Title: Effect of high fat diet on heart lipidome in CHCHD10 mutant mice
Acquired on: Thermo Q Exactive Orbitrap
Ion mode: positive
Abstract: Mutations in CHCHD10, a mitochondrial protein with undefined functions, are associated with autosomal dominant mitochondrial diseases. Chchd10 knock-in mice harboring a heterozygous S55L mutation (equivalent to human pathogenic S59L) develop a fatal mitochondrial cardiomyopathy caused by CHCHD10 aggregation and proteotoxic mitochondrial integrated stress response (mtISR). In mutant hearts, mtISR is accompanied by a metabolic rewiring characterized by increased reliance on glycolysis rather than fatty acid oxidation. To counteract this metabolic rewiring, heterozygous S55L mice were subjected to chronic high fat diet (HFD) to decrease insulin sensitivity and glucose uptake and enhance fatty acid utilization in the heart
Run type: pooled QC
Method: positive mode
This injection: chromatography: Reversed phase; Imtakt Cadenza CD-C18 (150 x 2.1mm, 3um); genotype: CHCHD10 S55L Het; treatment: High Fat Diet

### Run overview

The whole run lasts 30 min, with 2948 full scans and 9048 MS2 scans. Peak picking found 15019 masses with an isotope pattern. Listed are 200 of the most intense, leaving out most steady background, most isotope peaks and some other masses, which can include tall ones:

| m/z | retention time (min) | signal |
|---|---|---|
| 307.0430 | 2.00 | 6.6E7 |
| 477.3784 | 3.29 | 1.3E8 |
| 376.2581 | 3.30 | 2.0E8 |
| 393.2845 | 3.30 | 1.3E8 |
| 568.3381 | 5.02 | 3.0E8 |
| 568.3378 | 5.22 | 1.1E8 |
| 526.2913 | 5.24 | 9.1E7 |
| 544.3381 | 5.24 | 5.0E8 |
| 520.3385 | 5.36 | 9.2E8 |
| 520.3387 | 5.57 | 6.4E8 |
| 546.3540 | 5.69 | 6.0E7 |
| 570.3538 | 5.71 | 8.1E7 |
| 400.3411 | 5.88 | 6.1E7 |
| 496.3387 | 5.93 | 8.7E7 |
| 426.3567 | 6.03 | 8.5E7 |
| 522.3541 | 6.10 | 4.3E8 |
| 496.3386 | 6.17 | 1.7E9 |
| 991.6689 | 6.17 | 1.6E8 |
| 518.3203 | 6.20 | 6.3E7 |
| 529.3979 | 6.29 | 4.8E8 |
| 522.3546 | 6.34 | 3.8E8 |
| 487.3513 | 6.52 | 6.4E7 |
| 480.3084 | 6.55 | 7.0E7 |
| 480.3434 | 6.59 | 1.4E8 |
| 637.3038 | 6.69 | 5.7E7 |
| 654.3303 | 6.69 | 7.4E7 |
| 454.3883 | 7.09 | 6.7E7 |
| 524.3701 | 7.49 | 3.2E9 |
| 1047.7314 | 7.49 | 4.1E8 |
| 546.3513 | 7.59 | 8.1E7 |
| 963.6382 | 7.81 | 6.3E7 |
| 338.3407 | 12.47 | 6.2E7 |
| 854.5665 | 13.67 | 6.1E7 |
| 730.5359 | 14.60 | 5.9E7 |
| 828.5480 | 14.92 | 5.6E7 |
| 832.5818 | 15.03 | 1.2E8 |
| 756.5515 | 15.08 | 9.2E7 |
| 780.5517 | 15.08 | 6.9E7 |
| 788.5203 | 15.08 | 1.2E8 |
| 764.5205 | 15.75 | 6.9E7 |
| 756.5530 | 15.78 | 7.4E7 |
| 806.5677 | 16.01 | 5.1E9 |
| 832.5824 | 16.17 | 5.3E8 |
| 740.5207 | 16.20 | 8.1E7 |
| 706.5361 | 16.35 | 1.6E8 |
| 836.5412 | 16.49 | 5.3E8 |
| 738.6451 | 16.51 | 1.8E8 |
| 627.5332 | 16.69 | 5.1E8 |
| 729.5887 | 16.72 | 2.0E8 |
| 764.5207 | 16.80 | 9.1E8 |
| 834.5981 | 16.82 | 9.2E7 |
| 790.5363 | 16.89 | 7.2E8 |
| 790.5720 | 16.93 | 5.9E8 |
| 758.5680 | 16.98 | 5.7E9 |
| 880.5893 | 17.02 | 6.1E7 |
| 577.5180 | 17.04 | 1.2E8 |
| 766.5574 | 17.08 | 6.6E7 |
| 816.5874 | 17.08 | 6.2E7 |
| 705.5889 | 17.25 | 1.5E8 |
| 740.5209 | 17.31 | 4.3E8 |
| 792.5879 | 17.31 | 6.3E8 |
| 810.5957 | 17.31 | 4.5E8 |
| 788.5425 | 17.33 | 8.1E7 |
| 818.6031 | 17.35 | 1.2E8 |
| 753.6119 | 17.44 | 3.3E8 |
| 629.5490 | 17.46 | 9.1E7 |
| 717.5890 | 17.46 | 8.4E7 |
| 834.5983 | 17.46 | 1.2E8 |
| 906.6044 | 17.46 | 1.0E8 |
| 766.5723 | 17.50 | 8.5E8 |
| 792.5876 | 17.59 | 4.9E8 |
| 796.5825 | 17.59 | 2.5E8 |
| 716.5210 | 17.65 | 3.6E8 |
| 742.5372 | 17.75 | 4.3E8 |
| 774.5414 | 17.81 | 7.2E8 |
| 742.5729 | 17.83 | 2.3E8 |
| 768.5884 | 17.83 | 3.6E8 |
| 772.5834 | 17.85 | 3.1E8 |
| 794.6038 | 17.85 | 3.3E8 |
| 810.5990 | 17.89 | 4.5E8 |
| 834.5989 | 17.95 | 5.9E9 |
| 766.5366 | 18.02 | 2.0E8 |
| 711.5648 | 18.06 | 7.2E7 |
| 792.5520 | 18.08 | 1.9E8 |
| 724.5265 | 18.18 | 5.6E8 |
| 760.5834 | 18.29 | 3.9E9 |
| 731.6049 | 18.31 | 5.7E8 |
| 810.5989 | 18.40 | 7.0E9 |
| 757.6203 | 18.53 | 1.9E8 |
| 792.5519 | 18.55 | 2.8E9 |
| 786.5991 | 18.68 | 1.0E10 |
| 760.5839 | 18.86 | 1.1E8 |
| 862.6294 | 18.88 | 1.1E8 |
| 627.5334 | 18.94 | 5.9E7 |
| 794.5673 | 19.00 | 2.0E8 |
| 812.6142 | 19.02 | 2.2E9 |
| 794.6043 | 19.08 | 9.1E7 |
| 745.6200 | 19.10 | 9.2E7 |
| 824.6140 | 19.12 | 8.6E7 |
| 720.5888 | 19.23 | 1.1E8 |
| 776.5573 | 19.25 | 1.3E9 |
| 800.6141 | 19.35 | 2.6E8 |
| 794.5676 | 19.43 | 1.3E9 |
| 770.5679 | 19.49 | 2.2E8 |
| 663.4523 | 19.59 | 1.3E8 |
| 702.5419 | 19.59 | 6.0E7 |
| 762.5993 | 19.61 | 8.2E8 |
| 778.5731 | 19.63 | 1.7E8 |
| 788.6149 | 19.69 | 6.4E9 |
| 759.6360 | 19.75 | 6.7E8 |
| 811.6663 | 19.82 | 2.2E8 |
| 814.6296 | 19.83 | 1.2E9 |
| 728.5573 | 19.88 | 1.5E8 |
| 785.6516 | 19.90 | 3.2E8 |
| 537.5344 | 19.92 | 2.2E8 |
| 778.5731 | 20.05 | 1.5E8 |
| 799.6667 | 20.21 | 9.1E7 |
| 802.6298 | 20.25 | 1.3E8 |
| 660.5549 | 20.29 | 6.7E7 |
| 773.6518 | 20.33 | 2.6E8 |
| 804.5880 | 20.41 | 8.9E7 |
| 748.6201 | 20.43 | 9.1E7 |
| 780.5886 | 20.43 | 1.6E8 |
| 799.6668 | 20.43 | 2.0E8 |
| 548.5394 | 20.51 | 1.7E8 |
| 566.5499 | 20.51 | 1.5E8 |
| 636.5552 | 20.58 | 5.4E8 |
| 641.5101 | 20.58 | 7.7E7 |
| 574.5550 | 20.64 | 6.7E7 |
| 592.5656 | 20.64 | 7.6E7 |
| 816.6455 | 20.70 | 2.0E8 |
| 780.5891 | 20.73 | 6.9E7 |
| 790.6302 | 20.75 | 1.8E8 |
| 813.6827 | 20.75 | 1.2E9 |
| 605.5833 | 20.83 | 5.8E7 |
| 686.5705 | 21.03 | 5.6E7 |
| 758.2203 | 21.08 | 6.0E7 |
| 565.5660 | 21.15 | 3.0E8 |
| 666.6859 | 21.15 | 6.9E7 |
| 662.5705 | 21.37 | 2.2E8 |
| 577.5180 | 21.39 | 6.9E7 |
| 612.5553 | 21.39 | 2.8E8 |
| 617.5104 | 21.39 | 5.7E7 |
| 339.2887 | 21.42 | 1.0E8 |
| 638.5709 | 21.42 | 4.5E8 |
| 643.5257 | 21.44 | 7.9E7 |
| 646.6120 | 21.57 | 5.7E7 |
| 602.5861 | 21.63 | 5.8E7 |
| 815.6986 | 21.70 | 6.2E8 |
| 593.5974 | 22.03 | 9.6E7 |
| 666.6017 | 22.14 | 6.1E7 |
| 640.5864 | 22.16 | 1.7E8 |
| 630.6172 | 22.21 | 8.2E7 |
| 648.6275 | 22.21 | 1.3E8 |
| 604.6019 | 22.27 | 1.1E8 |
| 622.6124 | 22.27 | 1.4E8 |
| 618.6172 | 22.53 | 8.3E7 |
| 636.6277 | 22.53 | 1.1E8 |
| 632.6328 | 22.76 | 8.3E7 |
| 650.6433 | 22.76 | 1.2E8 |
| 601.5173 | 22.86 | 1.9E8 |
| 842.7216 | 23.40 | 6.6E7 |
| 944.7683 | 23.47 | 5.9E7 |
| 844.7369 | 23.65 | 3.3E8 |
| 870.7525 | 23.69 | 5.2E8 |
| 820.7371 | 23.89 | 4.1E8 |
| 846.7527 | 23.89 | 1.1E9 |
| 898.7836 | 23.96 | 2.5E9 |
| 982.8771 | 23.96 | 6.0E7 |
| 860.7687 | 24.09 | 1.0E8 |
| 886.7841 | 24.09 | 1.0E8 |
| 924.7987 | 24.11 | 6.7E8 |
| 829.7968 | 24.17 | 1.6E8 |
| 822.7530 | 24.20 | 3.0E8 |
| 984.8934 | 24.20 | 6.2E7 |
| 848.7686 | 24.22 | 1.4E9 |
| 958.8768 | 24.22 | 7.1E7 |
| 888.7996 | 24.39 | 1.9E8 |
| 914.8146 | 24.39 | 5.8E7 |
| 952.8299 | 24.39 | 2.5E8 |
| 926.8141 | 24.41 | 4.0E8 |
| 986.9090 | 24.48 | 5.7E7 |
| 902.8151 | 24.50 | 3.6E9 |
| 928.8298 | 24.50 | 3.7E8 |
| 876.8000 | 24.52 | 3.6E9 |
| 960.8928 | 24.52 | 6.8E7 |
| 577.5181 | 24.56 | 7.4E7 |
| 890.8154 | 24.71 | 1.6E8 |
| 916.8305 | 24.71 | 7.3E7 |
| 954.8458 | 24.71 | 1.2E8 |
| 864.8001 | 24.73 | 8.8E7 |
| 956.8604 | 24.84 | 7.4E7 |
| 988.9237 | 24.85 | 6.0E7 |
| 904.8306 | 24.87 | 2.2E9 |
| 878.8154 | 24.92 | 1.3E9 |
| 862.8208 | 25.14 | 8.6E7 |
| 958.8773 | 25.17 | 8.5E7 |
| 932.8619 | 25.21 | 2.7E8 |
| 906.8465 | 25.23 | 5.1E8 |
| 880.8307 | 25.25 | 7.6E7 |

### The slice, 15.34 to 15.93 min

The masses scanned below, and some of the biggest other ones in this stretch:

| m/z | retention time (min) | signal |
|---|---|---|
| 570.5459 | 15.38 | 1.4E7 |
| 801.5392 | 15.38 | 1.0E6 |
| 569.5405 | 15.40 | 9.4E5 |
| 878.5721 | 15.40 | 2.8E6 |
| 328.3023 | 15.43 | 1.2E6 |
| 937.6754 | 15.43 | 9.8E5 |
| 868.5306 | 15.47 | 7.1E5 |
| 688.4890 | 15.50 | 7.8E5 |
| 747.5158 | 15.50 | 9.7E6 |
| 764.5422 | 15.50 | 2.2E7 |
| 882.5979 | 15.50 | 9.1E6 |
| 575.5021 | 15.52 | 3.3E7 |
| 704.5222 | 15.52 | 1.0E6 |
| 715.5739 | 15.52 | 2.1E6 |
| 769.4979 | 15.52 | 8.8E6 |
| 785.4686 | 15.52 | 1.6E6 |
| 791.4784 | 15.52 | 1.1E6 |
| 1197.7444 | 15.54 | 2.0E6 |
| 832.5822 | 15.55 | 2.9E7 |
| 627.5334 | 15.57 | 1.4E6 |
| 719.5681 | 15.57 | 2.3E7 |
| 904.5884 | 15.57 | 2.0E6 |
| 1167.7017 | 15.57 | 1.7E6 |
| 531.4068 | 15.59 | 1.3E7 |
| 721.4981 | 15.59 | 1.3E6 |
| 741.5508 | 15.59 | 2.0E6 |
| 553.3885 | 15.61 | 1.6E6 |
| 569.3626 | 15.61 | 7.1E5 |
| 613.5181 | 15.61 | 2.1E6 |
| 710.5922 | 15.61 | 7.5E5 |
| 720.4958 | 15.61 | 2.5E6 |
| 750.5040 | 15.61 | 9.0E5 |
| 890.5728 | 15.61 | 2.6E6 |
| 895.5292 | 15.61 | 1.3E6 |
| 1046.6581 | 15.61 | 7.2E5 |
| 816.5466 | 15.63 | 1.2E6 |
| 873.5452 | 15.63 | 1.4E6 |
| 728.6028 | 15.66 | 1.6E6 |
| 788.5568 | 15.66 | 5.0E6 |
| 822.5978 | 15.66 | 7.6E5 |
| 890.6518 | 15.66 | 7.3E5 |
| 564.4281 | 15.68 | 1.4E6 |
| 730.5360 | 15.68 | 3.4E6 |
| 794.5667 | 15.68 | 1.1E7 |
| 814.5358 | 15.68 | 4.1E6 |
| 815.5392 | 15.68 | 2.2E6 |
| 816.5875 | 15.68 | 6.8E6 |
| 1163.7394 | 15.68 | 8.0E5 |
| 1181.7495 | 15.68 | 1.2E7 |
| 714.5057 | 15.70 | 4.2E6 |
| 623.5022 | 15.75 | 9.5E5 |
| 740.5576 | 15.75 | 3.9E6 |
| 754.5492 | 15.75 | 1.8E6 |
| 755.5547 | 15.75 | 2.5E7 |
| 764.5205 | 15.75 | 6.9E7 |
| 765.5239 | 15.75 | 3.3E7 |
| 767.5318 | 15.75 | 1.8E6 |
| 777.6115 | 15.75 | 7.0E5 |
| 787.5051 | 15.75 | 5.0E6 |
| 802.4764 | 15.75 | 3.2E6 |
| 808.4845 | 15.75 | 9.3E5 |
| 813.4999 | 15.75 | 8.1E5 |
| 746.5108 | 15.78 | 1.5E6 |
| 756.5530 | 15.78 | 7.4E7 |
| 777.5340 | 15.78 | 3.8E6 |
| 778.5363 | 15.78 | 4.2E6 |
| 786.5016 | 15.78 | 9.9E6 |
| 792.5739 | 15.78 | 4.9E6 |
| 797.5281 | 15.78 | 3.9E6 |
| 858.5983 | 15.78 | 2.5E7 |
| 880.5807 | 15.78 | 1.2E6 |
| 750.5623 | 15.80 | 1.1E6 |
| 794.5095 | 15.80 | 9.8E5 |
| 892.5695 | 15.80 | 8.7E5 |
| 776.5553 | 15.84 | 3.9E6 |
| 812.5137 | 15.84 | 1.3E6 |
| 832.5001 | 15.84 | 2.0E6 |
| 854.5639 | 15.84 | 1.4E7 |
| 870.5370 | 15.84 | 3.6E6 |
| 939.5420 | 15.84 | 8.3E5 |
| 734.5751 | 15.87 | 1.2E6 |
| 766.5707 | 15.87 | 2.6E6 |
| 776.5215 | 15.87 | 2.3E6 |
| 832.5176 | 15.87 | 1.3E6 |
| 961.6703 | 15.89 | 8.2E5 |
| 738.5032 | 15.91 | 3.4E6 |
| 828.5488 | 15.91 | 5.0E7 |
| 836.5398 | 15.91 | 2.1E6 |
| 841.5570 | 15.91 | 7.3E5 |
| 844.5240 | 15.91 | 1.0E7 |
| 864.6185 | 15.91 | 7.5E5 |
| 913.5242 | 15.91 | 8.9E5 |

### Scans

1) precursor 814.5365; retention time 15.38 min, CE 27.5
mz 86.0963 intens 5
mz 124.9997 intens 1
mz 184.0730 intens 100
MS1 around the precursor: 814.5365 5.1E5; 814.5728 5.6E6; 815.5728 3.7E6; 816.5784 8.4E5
Best ion formula, uncertain: C45H78NNaO8P+. Likely class: Glycerophospholipids. This ion alone may not settle the call. The spectrum may be mixed.
Peak assignments: 86.0963: C5H12N+

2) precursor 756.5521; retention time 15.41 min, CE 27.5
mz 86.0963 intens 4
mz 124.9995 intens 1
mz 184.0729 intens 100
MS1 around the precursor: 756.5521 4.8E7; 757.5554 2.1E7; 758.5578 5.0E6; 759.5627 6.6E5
Ion C42H79NO8P+, likely [M+H]+ of C42H78NO8P; structure open. Likely class: Glycerophospholipids.

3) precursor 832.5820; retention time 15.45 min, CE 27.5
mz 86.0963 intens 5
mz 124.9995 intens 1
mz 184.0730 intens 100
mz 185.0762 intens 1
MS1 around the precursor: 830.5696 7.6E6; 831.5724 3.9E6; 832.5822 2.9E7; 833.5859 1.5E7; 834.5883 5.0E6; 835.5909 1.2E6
The ion is C46H84NNaO8P+. Likely class: Glycerophospholipids. This ion alone may not settle the call.
Peak assignments: 86.0963: C5H12N+

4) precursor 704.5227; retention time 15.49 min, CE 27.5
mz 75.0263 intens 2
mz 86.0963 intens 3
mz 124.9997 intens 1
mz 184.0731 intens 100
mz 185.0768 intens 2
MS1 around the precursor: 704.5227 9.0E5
Fragments are those of a phosphatidylcholine. Mass fits PC 30:1, C38H74NO8P, as [M+H]+.

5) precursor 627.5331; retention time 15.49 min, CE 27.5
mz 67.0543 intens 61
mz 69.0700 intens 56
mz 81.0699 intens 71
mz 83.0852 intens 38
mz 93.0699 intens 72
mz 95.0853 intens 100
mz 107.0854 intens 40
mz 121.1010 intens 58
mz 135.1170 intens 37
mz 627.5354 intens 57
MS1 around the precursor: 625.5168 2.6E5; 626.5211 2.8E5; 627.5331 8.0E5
Ion C41H71O4+, likely [M+H-H2O]+ of C41H72O5; structure open. Likely class: Glycerolipids.
Peak assignments: 67.0543: C5H7+; 69.0700: C5H9+; 81.0699: C6H9+; 83.0852: C6H11+; 93.0699: C7H9+; 95.0853: C7H11+; 107.0854: C8H11+; 121.1010: C9H13+; 135.1170: C10H15+; 627.5354: C41H71O4+ precursor

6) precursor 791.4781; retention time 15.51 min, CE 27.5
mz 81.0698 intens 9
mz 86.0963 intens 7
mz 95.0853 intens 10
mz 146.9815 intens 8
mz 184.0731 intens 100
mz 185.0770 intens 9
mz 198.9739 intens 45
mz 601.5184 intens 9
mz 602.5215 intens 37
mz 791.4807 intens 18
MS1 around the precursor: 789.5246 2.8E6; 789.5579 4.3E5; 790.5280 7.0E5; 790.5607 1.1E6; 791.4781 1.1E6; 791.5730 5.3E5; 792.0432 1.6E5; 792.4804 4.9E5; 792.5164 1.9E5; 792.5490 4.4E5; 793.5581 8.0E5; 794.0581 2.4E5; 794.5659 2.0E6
By mass alone: 95.0853 C7H11+, 86.0963 C5H12N+, 81.0698 C6H9+.

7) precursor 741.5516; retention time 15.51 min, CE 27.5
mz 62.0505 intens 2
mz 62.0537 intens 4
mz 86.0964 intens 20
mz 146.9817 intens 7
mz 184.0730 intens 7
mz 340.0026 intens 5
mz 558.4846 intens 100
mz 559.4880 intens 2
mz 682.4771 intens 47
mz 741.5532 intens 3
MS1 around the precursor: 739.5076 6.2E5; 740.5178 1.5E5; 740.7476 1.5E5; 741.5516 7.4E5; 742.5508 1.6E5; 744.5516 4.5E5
Ion C39H79N2NaO7P+, likely [M+Na]+ of C39H79N2O7P; structure open. Likely class: Sphingolipids.
Peak assignments: 86.0964: C5H12N+; 146.9817: C2H5NaO4P+; 558.4846: C34H65NNaO3+; 682.4771: C36H70NNaO7P+ (loss of C3H9N); 741.5532: C39H79N2NaO7P+ precursor

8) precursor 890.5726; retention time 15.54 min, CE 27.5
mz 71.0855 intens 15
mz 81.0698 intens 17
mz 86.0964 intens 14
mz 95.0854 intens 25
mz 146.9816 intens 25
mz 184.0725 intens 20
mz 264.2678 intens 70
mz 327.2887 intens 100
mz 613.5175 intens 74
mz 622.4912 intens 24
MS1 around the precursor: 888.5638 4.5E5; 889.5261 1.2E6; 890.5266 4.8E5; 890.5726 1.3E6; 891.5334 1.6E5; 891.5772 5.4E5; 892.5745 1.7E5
The ion is C46H85NO13P+. Likely class: Glycerophospholipids. This scan alone may not settle the call.
Peak assignments: 71.0855: C5H11+; 81.0698: C6H9+; 95.0854: C7H11+; 264.2678: C18H34N+; 327.2887: C20H39O3+; 613.5175: C40H69O4+

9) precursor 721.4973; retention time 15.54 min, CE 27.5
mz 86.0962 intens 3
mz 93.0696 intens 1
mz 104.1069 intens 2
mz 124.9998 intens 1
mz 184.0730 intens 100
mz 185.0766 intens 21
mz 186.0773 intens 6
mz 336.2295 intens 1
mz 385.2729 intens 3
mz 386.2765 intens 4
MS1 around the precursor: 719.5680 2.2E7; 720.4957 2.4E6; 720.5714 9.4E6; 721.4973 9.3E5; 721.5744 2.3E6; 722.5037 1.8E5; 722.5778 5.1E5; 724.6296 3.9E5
Best ion formula, uncertain: C41H71NO7P+. The selected precursor is its M+1 isotope peak. The spectrum may be mixed.

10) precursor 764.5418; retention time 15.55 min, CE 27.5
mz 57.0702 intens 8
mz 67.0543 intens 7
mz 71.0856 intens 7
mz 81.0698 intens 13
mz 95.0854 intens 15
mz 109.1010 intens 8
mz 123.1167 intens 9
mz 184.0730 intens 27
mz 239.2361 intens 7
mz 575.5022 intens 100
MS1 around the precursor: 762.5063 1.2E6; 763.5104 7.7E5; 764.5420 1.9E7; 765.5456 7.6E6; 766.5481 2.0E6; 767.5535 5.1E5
Level 3: PG 34:2 | C40H75O10P | [M+NH4]+.
Peak assignments: 57.0702: C4H9+; 67.0543: C5H7+; 71.0856: C5H11+; 81.0698: C6H9+; 95.0854: C7H11+; 109.1010: C8H13+; 123.1167: C9H15+; 239.2361: C16H31O+; 575.5022: C37H67O4+

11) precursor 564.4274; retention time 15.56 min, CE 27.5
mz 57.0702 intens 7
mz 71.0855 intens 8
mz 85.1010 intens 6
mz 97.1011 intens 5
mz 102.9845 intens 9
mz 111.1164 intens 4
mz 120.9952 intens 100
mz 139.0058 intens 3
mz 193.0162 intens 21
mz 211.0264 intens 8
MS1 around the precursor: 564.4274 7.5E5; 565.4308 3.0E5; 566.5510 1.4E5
Ion C30H62NO6S+, likely [M+NH4]+ of C30H58O6S; structure open.
Chance of each structure for C30H58O6S [M+NH4]+: Propanoic acid, 3,3'-sulfonylbis-, didodecyl ester, CCCCCCCCCCCCOC(=O)CCS(=O)(=O)CCC(=O)OCCCCCCCCCCCC: 0.46; none of these: 0.54
Peak assignments: 57.0702: C4H9+; 71.0855: C5H11+; 85.1010: C6H13+; 97.1011: C7H13+; 102.9845: C3H3O2S+; 120.9952: C3H5O3S+; 193.0162: C6H9O5S+; 211.0264: C6H11O6S+

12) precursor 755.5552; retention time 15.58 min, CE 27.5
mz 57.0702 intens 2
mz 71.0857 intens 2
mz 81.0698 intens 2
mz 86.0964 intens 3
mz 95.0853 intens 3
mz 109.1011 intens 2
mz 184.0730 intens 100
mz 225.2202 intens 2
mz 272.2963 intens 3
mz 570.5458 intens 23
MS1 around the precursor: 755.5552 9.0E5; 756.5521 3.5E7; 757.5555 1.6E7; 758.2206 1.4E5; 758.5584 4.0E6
No confident match or formula.

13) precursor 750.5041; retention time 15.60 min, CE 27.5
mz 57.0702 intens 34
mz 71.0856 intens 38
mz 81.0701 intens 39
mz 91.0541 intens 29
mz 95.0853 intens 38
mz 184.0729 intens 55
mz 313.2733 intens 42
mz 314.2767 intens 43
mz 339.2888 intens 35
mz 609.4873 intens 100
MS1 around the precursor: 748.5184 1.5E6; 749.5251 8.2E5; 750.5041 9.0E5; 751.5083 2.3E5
The ion is C42H73NO8P+. Likely class: Glycerophospholipids.
Peak assignments: 57.0702: C4H9+; 71.0856: C5H11+; 81.0701: C6H9+; 91.0541: C7H7+; 95.0853: C7H11+; 313.2733: C19H37O3+; 339.2888: C21H39O3+; 609.4873: C40H65O4+

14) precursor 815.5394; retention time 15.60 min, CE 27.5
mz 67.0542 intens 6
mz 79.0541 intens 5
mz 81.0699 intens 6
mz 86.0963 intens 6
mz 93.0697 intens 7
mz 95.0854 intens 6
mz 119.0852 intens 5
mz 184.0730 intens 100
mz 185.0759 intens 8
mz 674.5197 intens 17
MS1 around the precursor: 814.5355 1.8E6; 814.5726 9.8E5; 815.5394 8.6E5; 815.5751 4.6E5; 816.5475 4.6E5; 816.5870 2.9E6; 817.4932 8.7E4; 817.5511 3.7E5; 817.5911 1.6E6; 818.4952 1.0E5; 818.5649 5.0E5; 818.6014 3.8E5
The ion is C47H77NO8P+. Likely class: Glycerophospholipids. The selected precursor is its M+1 isotope peak.

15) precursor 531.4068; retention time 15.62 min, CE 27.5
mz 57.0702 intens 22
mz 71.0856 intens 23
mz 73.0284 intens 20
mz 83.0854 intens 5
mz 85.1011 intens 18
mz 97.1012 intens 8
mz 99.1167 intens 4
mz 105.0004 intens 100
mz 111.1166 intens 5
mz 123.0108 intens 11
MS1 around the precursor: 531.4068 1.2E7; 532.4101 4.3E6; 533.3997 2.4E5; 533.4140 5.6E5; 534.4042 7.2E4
[M+H]+ of C30H58O5S; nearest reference CCCCCCCCCCCCOC(=O)CCSCCC(=O)OCCCCCCC(O)CCCCC, or a close isomer. Chain, branch and double-bond positions are not determined. Class: Carboxylic acids and derivatives.
Peak assignments: 71.0856: C5H11+; 73.0284: C3H5O2+; 83.0854: C6H11+; 85.1011: C6H13+; 97.1012: C7H13+; 99.1167: C7H15+; 105.0004: C3H5O2S+; 111.1166: C8H15+; 123.0108: C3H7O3S+

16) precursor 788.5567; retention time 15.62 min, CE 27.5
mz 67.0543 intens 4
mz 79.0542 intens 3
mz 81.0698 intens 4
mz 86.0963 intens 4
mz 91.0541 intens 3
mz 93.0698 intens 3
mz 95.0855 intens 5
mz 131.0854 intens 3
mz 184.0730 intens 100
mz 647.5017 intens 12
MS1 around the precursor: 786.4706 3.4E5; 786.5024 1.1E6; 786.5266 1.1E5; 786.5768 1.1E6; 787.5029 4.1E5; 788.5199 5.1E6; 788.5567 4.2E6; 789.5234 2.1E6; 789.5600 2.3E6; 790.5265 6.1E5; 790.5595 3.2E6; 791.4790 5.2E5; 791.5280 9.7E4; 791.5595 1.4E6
Best ion formula, uncertain: C46H79NO7P+. The spectrum may be mixed.
Peak assignments: 81.0698: C6H9+; 86.0963: C5H12N+; 95.0855: C7H11+

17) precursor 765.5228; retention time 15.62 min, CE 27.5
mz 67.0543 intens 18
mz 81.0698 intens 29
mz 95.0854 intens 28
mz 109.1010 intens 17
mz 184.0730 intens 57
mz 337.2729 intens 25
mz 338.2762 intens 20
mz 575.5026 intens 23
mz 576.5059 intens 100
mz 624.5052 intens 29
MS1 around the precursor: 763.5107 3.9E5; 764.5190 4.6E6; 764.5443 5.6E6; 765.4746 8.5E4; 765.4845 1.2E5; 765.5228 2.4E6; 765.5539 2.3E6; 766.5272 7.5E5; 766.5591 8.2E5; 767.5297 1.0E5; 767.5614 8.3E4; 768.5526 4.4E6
By mass alone: 109.1010 C8H13+, 95.0854 C7H11+, 81.0698 C6H9+, 67.0543 C5H7+. The spectrum may be mixed.

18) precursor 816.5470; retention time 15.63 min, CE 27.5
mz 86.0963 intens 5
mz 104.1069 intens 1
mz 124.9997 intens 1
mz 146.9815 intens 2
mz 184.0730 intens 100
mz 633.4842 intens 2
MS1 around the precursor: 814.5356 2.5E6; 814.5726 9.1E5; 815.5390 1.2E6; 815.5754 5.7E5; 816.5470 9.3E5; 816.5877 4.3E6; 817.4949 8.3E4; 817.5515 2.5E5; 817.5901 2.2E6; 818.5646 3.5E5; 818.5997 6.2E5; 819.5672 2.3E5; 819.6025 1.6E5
The ion is C45H80NNaO8P+. Likely class: Glycerophospholipids. This ion alone may not settle the call.
Peak assignments: 86.0963: C5H12N+

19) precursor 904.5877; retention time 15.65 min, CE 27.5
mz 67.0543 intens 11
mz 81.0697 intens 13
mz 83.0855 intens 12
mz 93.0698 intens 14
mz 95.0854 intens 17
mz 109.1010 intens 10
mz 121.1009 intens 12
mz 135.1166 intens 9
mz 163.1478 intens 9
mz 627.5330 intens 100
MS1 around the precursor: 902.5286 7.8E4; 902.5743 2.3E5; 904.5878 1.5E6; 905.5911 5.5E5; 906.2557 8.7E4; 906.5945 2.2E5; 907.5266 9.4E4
Best ion formula, uncertain: C47H87NO13P+.
Peak assignments: 67.0543: C5H7+; 81.0697: C6H9+; 83.0855: C6H11+; 93.0698: C7H9+; 95.0854: C7H11+; 109.1010: C8H13+; 121.1009: C9H13+; 135.1166: C10H15+; 163.1478: C12H19+; 627.5330: C41H71O4+

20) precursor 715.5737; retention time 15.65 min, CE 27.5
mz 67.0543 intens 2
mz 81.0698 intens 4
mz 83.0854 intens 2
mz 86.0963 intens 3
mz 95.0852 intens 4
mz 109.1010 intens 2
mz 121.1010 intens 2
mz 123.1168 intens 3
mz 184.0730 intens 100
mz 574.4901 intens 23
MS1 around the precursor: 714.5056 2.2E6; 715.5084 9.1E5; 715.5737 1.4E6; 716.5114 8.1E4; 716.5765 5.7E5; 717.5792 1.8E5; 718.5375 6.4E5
Lipid: SM 35:2;O2 (C40H79N2O6P, [M+H]+).
Peak assignments: 81.0698: C6H9+

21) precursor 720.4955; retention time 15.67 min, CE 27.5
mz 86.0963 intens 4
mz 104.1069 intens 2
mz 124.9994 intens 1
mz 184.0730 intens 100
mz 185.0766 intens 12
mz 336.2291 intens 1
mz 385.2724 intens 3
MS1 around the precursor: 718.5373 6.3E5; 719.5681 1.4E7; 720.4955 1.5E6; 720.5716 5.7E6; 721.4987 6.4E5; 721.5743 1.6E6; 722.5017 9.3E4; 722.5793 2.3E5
Best ion formula, uncertain: C41H71NO7P+. This scan alone may not settle the call. The spectrum may be mixed.

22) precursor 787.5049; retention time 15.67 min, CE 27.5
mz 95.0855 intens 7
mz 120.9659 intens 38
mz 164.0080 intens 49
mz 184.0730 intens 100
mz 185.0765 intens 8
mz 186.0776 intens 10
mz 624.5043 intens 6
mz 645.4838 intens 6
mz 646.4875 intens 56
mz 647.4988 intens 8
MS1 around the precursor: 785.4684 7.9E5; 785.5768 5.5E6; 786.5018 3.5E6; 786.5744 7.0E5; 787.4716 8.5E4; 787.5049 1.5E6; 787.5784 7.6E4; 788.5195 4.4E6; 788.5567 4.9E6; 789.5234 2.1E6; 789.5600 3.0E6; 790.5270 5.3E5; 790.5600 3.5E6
Best ion formula, uncertain: C43H74NNaO8P+. Likely class: Glycerophospholipids. The selected precursor is its M+1 isotope peak.

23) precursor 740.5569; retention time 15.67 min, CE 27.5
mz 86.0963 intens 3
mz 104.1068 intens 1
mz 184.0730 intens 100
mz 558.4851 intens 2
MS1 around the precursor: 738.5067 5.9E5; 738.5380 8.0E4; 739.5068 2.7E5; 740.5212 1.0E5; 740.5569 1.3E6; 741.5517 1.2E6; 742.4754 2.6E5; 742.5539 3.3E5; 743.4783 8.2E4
The ion is C42H79NO7P+. Likely class: Glycerophospholipids.

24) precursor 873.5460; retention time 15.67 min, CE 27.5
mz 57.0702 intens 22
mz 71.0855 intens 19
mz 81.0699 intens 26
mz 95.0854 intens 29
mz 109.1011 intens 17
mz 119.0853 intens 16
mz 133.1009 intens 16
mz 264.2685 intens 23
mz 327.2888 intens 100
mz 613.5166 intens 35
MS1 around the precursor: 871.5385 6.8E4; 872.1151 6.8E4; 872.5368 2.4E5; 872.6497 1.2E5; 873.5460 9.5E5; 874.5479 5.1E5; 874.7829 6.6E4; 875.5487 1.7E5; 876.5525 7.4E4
Elutes with scan 8, and the two masses fit one molecule, C46H81O13P, as [M+NH4]+ there and [M+H]+ here. Likely the lipid PI 37:4 (C46H81O13P, [M+H]+).
Peak assignments: 57.0702: C4H9+; 71.0855: C5H11+; 81.0699: C6H9+; 95.0854: C7H11+; 109.1011: C8H13+; 119.0853: C9H11+; 133.1009: C10H13+; 327.2888: C20H39O3+; 613.5166: C40H69O4+

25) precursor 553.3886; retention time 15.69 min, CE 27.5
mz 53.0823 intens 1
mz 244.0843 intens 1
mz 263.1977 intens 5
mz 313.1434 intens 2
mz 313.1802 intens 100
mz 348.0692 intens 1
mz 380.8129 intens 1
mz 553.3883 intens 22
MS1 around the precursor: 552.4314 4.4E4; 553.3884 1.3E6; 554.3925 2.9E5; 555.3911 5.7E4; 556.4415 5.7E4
Comes out with scan 15, and together they fit one molecule, C30H58O5S, as [M+H]+ there and [M+Na]+ here. Likely CCCCCCCCCCCCOC(=O)CCSCCC(=O)OCCCCCCC(O)CCCCC or a close isomer (C30H58O5S, [M+Na]+). Likely class: Carboxylic acids and derivatives. This ion alone may not settle the call.
Peak assignments: 263.1977: C15H28NaO2+; 313.1802: C15H30NaO3S+; 553.3883: C30H58NaO5S+ precursor

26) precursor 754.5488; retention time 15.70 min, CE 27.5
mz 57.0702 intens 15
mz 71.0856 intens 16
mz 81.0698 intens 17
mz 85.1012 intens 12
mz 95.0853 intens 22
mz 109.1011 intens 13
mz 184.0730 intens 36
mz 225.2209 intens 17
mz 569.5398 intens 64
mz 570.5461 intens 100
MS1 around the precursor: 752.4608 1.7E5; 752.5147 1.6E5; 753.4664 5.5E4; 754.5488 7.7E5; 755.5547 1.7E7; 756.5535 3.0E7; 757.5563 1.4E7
By mass alone: 109.1011 C8H13+, 95.0853 C7H11+, 85.1012 C6H13+, 81.0698 C6H9+, 71.0856 C5H11+, 57.0702 C4H9+.

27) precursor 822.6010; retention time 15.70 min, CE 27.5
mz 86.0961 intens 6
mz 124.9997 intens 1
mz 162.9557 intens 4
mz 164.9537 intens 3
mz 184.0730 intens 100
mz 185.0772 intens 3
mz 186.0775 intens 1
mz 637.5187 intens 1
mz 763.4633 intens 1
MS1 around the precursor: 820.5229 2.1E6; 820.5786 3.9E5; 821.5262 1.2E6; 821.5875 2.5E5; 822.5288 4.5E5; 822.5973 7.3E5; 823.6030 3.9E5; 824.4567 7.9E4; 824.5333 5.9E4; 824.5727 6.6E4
The ion is C47H85NO8P+. Likely class: Glycerophospholipids.
Peak assignments: 86.0961: C5H12N+

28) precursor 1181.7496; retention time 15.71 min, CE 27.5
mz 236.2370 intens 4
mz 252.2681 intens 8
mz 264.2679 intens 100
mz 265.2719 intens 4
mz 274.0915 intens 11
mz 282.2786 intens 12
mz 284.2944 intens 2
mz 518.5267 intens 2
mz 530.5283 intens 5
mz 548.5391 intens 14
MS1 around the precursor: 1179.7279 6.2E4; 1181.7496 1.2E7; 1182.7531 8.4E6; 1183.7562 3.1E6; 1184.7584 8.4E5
The ion is C59H109N2O21+. Likely class: Sphingolipids.
Peak assignments: 236.2370: C16H30N+; 252.2681: C17H34N+; 264.2679: C18H34N+; 274.0915: C11H16NO7+; 282.2786: C18H36NO+

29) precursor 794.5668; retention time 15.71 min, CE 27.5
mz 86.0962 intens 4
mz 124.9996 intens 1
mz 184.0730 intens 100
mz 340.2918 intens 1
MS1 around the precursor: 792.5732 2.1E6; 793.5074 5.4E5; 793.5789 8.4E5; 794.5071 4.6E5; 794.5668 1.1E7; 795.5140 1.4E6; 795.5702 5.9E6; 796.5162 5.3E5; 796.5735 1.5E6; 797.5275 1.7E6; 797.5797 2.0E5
Ion C45H81NO8P+, likely [M+H]+ of C45H80NO8P; structure open. Likely class: Glycerophospholipids.

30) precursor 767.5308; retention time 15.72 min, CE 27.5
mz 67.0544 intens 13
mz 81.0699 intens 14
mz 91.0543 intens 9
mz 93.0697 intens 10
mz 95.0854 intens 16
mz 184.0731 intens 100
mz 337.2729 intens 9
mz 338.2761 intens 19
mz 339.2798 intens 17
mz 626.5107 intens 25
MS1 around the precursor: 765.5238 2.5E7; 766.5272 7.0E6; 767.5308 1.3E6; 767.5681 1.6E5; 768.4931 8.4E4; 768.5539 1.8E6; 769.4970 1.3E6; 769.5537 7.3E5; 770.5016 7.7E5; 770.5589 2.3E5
The ion is C42H76N2O8P+. This ion alone may not settle the call.
Peak assignments: 67.0544: C5H7+; 81.0699: C6H9+; 91.0543: C7H7+; 93.0697: C7H9+; 95.0854: C7H11+; 337.2729: C21H37O3+

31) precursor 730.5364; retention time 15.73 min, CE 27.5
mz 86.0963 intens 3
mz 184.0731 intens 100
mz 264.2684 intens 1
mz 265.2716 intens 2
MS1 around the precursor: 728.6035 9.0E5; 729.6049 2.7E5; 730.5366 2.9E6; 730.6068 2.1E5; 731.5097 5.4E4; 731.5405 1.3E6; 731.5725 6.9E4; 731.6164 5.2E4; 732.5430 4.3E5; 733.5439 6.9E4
The ion is C40H77NO8P+. Likely class: Glycerophospholipids.

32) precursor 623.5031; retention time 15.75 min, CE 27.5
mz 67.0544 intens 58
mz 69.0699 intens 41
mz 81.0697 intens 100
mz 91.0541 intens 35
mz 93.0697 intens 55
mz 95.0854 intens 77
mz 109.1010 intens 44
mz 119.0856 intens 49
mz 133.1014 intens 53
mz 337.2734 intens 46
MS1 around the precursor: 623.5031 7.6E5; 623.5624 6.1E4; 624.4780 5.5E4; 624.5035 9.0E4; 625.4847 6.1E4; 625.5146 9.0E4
Best ion formula, uncertain: C41H67O4+.
Peak assignments: 67.0544: C5H7+; 69.0699: C5H9+; 81.0697: C6H9+; 91.0541: C7H7+; 93.0697: C7H9+; 95.0854: C7H11+; 109.1010: C8H13+; 119.0856: C9H11+; 133.1014: C10H13+; 337.2734: C21H37O3+

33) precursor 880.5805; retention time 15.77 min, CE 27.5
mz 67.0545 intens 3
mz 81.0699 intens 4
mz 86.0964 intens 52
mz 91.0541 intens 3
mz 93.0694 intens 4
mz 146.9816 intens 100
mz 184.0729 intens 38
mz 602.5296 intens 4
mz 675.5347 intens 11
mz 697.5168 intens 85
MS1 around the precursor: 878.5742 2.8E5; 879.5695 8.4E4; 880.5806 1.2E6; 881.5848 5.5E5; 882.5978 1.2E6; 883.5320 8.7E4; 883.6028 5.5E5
Likely the lipid PC 42:8 (C50H84NO8P, [M+Na]+).
Peak assignments: 81.0699: C6H9+; 86.0964: C5H12N+; 146.9816: C2H5NaO4P+; 602.5296: C42H68NO+; 675.5347: C45H71O4+

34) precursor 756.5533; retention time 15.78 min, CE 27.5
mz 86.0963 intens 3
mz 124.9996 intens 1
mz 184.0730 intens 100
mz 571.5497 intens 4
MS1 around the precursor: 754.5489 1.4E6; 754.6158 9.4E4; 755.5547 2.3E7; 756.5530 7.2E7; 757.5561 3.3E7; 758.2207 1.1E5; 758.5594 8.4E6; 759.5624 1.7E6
Ion C42H79NO8P+, likely [M+H]+ of C42H78NO8P; structure open. Likely class: Glycerophospholipids.

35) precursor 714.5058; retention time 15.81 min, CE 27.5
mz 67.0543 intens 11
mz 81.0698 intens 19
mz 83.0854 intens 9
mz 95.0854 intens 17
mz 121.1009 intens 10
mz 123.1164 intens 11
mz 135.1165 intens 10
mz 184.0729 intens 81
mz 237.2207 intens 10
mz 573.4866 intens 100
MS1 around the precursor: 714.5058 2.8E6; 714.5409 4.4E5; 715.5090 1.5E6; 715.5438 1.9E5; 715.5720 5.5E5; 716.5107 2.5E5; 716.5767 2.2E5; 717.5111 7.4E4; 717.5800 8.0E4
The ion is C39H73NO8P+. Likely class: Glycerophospholipids. This scan alone may not settle the call.
Peak assignments: 67.0543: C5H7+; 81.0698: C6H9+; 83.0854: C6H11+; 95.0854: C7H11+; 121.1009: C9H13+; 123.1164: C9H15+; 135.1165: C10H15+; 237.2207: C16H29O+; 573.4866: C37H65O4+

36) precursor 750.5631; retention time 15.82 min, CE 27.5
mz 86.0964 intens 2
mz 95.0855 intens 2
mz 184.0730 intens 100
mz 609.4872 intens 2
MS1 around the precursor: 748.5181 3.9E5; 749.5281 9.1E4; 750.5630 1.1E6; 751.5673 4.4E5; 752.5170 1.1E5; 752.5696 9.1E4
The ion is C40H81NO9P+. Likely class: Glycerophospholipids.
Chance of each structure for C40H81NO9P [M]+: CCCCCCCCCCCCCCCC(=O)OC(C(=O)CCCCCCCCCCCCCCC)C(COP(=O)(O)OCC[N+](C)(C)C)OO: 0.12; none of these: 0.88

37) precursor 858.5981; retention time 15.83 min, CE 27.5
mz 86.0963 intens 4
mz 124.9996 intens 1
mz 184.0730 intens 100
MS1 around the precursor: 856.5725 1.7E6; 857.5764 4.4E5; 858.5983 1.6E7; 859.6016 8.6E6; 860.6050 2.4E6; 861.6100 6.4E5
Comes out with scan 33, and the two masses fit one molecule, C50H84NO8P, as [M+Na]+ there and [M+H]+ here. The ion is then C50H85NO8P+.
Peak assignments: 86.0963: C5H12N+

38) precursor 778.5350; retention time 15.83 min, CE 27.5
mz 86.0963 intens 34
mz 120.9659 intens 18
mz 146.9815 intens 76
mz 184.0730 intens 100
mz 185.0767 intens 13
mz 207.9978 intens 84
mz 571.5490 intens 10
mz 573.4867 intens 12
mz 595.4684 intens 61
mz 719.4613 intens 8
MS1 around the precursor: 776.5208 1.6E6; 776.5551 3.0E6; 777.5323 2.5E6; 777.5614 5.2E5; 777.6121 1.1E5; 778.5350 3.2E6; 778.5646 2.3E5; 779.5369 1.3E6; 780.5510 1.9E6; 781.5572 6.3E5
This mass peaks at the same time as that of scan 2, and together they fit one molecule, C42H78NO8P, as [M+H]+ there and [M+Na]+ here. The ion is then C42H78NNaO8P+.
Peak assignments: 86.0963: C5H12N+; 146.9815: C2H5NaO4P+; 207.9978: C3H8NNaO6P+; 719.4613: C39H69NaO8P+ (loss of C3H9N)

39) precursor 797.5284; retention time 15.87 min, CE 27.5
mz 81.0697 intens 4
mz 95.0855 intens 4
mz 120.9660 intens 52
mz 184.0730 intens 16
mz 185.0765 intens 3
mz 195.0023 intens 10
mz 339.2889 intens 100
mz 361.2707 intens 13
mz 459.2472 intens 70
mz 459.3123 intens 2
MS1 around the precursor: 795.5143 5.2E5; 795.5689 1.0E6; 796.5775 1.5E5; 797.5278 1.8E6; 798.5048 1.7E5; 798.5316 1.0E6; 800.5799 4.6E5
Best ion formula, uncertain: C42H79NaO10P+.
Peak assignments: 195.0023: C3H9NaO6P+; 339.2889: C21H39O3+; 361.2707: C21H38NaO3+; 459.2472: C21H41NaO7P+

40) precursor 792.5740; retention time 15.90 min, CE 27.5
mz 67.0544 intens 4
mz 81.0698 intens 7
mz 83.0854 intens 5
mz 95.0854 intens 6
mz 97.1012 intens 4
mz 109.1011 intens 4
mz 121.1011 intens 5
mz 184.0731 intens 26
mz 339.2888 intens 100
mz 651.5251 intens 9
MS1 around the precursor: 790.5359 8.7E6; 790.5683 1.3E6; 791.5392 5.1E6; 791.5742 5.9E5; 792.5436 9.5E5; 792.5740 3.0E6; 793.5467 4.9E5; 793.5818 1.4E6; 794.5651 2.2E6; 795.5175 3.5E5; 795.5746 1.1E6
Comes out with scan 39, and together they fit one molecule, C42H79O10P, as [M+Na]+ there and [M+NH4]+ here. That would make the ion C42H83NO10P+.
Peak assignments: 81.0698: C6H9+; 83.0854: C6H11+; 95.0854: C7H11+; 121.1011: C9H13+; 339.2888: C21H39O3+

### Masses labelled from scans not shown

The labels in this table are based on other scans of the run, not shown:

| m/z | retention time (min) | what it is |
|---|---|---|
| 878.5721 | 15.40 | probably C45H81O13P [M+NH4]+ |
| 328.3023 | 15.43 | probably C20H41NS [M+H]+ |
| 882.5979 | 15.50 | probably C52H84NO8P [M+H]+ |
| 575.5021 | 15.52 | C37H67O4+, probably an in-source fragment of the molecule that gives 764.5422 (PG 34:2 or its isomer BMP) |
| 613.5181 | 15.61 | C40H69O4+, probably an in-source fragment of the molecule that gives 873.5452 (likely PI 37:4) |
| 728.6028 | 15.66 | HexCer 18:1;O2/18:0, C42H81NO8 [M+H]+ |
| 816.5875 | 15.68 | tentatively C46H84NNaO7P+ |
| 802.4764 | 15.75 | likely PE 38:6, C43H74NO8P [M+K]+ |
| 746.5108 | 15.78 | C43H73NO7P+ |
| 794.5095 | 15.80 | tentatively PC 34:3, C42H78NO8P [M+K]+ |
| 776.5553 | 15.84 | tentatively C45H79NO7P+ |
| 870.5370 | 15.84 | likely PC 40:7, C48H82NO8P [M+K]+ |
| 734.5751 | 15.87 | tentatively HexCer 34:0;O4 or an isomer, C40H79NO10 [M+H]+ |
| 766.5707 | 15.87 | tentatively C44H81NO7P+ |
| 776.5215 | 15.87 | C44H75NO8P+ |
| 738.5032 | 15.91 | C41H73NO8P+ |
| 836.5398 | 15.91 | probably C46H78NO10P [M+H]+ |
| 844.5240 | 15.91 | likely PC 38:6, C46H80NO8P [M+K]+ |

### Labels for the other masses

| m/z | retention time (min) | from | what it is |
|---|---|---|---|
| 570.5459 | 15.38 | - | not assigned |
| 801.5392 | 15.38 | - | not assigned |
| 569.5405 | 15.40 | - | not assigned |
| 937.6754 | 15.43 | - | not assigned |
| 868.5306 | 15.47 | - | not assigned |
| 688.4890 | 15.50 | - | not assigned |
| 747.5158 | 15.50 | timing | probably [M+H]+ of the molecule that gives 764.5422 (PG 34:2 or its isomer BMP) |
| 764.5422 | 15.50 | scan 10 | PG 34:2 or its isomer BMP, C40H75O10P [M+NH4]+ |
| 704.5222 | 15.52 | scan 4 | PC 30:1, C38H74NO8P [M+H]+ |
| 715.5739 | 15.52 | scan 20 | SM 35:2;O2, C40H79N2O6P [M+H]+ |
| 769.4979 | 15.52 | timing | probably [M+Na]+ of the molecule that gives 764.5422 (PG 34:2 or its isomer BMP) |
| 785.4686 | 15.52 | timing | probably [M+K]+ of the molecule that gives 764.5422 (PG 34:2 or its isomer BMP) |
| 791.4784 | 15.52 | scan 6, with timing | probably [M+2Na-H]+ of the molecule that gives 764.5422 (PG 34:2 or its isomer BMP) |
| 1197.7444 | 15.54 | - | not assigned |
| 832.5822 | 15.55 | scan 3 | probably C46H84NNaO8P+ |
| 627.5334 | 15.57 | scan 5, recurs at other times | probably C41H72O5 [M+H-H2O]+ (perhaps background, or a peak's tail) |
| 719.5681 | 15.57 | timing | probably [M+H]+ of the molecule that gives 741.5508 (C39H79N2O7P) |
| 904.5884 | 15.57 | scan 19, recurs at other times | tentatively C47H87NO13P+ (perhaps background, or a peak's tail) |
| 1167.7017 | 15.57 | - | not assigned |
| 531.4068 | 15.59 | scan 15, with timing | probably [M+H]+ of the molecule that gives 553.3885 (likely CCCCCCCCCCCCOC(=O)CCSCCC(=O)OCCCCCCC(O)CCCCC or an isomer), usually a lab contaminant |
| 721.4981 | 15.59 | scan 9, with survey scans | probably an isotope peak of 720.4958 |
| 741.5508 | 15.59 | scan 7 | probably C39H79N2O7P [M+Na]+ |
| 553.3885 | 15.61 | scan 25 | likely CCCCCCCCCCCCOC(=O)CCSCCC(=O)OCCCCCCC(O)CCCCC or an isomer, C30H58O5S [M+Na]+, usually a lab contaminant |
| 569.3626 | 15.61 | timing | probably [M+K]+ of the molecule that gives 553.3885 (likely CCCCCCCCCCCCOC(=O)CCSCCC(=O)OCCCCCCC(O)CCCCC or an isomer), usually a lab contaminant |
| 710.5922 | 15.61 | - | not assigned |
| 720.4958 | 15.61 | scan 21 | tentatively C41H71NO7P+ (the spectrum may be mixed) |
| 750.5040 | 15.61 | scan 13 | C42H73NO8P+ |
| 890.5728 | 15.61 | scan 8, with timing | probably [M+NH4]+ of the molecule that gives 873.5452 (likely PI 37:4) |
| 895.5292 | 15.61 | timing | probably [M+Na]+ of the molecule that gives 873.5452 (likely PI 37:4) |
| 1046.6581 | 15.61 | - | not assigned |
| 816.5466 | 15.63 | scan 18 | probably C45H80NNaO8P+ |
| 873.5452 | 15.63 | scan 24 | likely PI 37:4, C46H81O13P [M+H]+ |
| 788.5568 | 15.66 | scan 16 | tentatively C46H79NO7P+ (the spectrum may be mixed) |
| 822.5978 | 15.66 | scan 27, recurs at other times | C47H85NO8P+ (perhaps background, or a peak's tail) |
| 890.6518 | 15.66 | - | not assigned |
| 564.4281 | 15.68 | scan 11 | probably C30H58O6S [M+NH4]+ |
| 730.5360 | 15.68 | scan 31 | C40H77NO8P+ |
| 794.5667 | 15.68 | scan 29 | probably C45H80NO8P [M+H]+ |
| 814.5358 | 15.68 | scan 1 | tentatively C45H78NNaO8P+ (the spectrum may be mixed) |
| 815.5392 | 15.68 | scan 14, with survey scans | probably an isotope peak of 814.5358 |
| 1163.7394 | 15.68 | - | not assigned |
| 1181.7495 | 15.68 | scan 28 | C59H109N2O21+ |
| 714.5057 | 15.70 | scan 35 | probably C39H73NO8P+ |
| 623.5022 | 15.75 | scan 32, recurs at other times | tentatively C41H67O4+ (perhaps background, or a peak's tail) |
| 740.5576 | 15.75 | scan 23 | C42H79NO7P+ |
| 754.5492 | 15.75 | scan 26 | not assigned |
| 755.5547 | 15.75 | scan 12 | not assigned |
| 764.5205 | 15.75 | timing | probably [M+H]+ of the molecule that gives 802.4764 (likely PE 38:6) |
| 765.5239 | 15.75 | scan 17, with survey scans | probably an isotope peak of 764.5205 |
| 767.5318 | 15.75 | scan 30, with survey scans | probably an isotope peak of 764.5205, and not the ion that its scan alone suggests |
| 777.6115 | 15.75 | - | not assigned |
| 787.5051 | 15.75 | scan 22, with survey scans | probably an isotope peak of 786.5016 |
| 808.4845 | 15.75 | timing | probably [M+2Na-H]+ of the molecule that gives 802.4764 (likely PE 38:6) |
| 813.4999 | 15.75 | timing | probably [M+K]+ of the molecule that gives 797.5281 (tentatively C42H79O10P) |
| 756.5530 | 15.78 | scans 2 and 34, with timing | probably [M+H]+ of the molecule that gives 794.5095 (tentatively PC 34:3) |
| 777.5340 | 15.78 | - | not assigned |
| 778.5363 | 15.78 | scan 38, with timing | probably [M+Na]+ of the molecule that gives 794.5095 (tentatively PC 34:3) |
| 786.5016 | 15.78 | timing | probably [M+Na]+ of the molecule that gives 802.4764 (likely PE 38:6) |
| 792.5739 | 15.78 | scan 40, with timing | probably [M+NH4]+ of the molecule that gives 797.5281 (tentatively C42H79O10P) |
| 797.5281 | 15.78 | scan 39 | tentatively C42H79NaO10P+, which with 792.5739 and 813.4999 fits [M+Na]+ of C42H79O10P |
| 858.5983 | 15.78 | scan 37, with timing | probably [M+H]+ of the molecule that gives 880.5807 (likely PC 42:8) |
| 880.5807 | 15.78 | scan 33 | likely PC 42:8, C50H84NO8P [M+Na]+ |
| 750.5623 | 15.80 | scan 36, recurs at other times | C40H81NO9P+ (perhaps background, or a peak's tail) |
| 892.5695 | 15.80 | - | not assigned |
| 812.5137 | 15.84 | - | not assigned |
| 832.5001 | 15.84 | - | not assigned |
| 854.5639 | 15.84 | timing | probably [M+Na]+ of the molecule that gives 870.5370 (likely PC 40:7) |
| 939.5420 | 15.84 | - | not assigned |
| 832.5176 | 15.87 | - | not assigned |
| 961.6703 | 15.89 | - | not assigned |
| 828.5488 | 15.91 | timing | probably [M+Na]+ of the molecule that gives 844.5240 (likely PC 38:6) |
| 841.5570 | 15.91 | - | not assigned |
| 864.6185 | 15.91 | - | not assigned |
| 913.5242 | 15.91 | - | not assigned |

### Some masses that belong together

- At 15.50 min, 6 masses probably come from one molecule, PG 34:2 or its isomer BMP (C40H75O10P): 764.5422 [M+NH4]+, 747.5158 [M+H]+, 769.4979 [M+Na]+, 785.4686 [M+K]+, 791.4784 [M+2Na-H]+ and 575.5021 fragment.
- At 15.59 min, 2 masses probably come from one molecule, C39H79N2O7P: 741.5508 [M+Na]+ and 719.5681 [M+H]+.
- At 15.61 min, 3 masses probably come from one molecule, likely CCCCCCCCCCCCOC(=O)CCSCCC(=O)OCCCCCCC(O)CCCCC or an isomer (C30H58O5S), usually a lab contaminant: 553.3885 [M+Na]+, 531.4068 [M+H]+ and 569.3626 [M+K]+.
- At 15.63 min, 4 masses probably come from one molecule, likely PI 37:4 (C46H81O13P): 873.5452 [M+H]+, 895.5292 [M+Na]+, 890.5728 [M+NH4]+ and 613.5181 fragment.
- At 15.75 min, 4 masses probably come from one molecule, likely PE 38:6 (C43H74NO8P): 802.4764 [M+K]+, 764.5205 [M+H]+, 786.5016 [M+Na]+ and 808.4845 [M+2Na-H]+.
- At 15.78 min, 2 masses probably come from one molecule, likely PC 42:8 (C50H84NO8P): 880.5807 [M+Na]+ and 858.5983 [M+H]+.
- At 15.78 min, 3 masses probably come from one molecule, C42H79O10P: 797.5281 [M+Na]+, 792.5739 [M+NH4]+ and 813.4999 [M+K]+.
- At 15.80 min, 3 masses probably come from one molecule, tentatively PC 34:3 (C42H78NO8P): 794.5095 [M+K]+, 756.5530 [M+H]+ and 778.5363 [M+Na]+.
- At 15.84 min, 2 masses probably come from one molecule, likely PC 40:7 (C48H82NO8P): 870.5370 [M+K]+ and 854.5639 [M+Na]+.
- At 15.91 min, 2 masses probably come from one molecule, likely PC 38:6 (C46H80NO8P): 844.5240 [M+K]+ and 828.5488 [M+Na]+.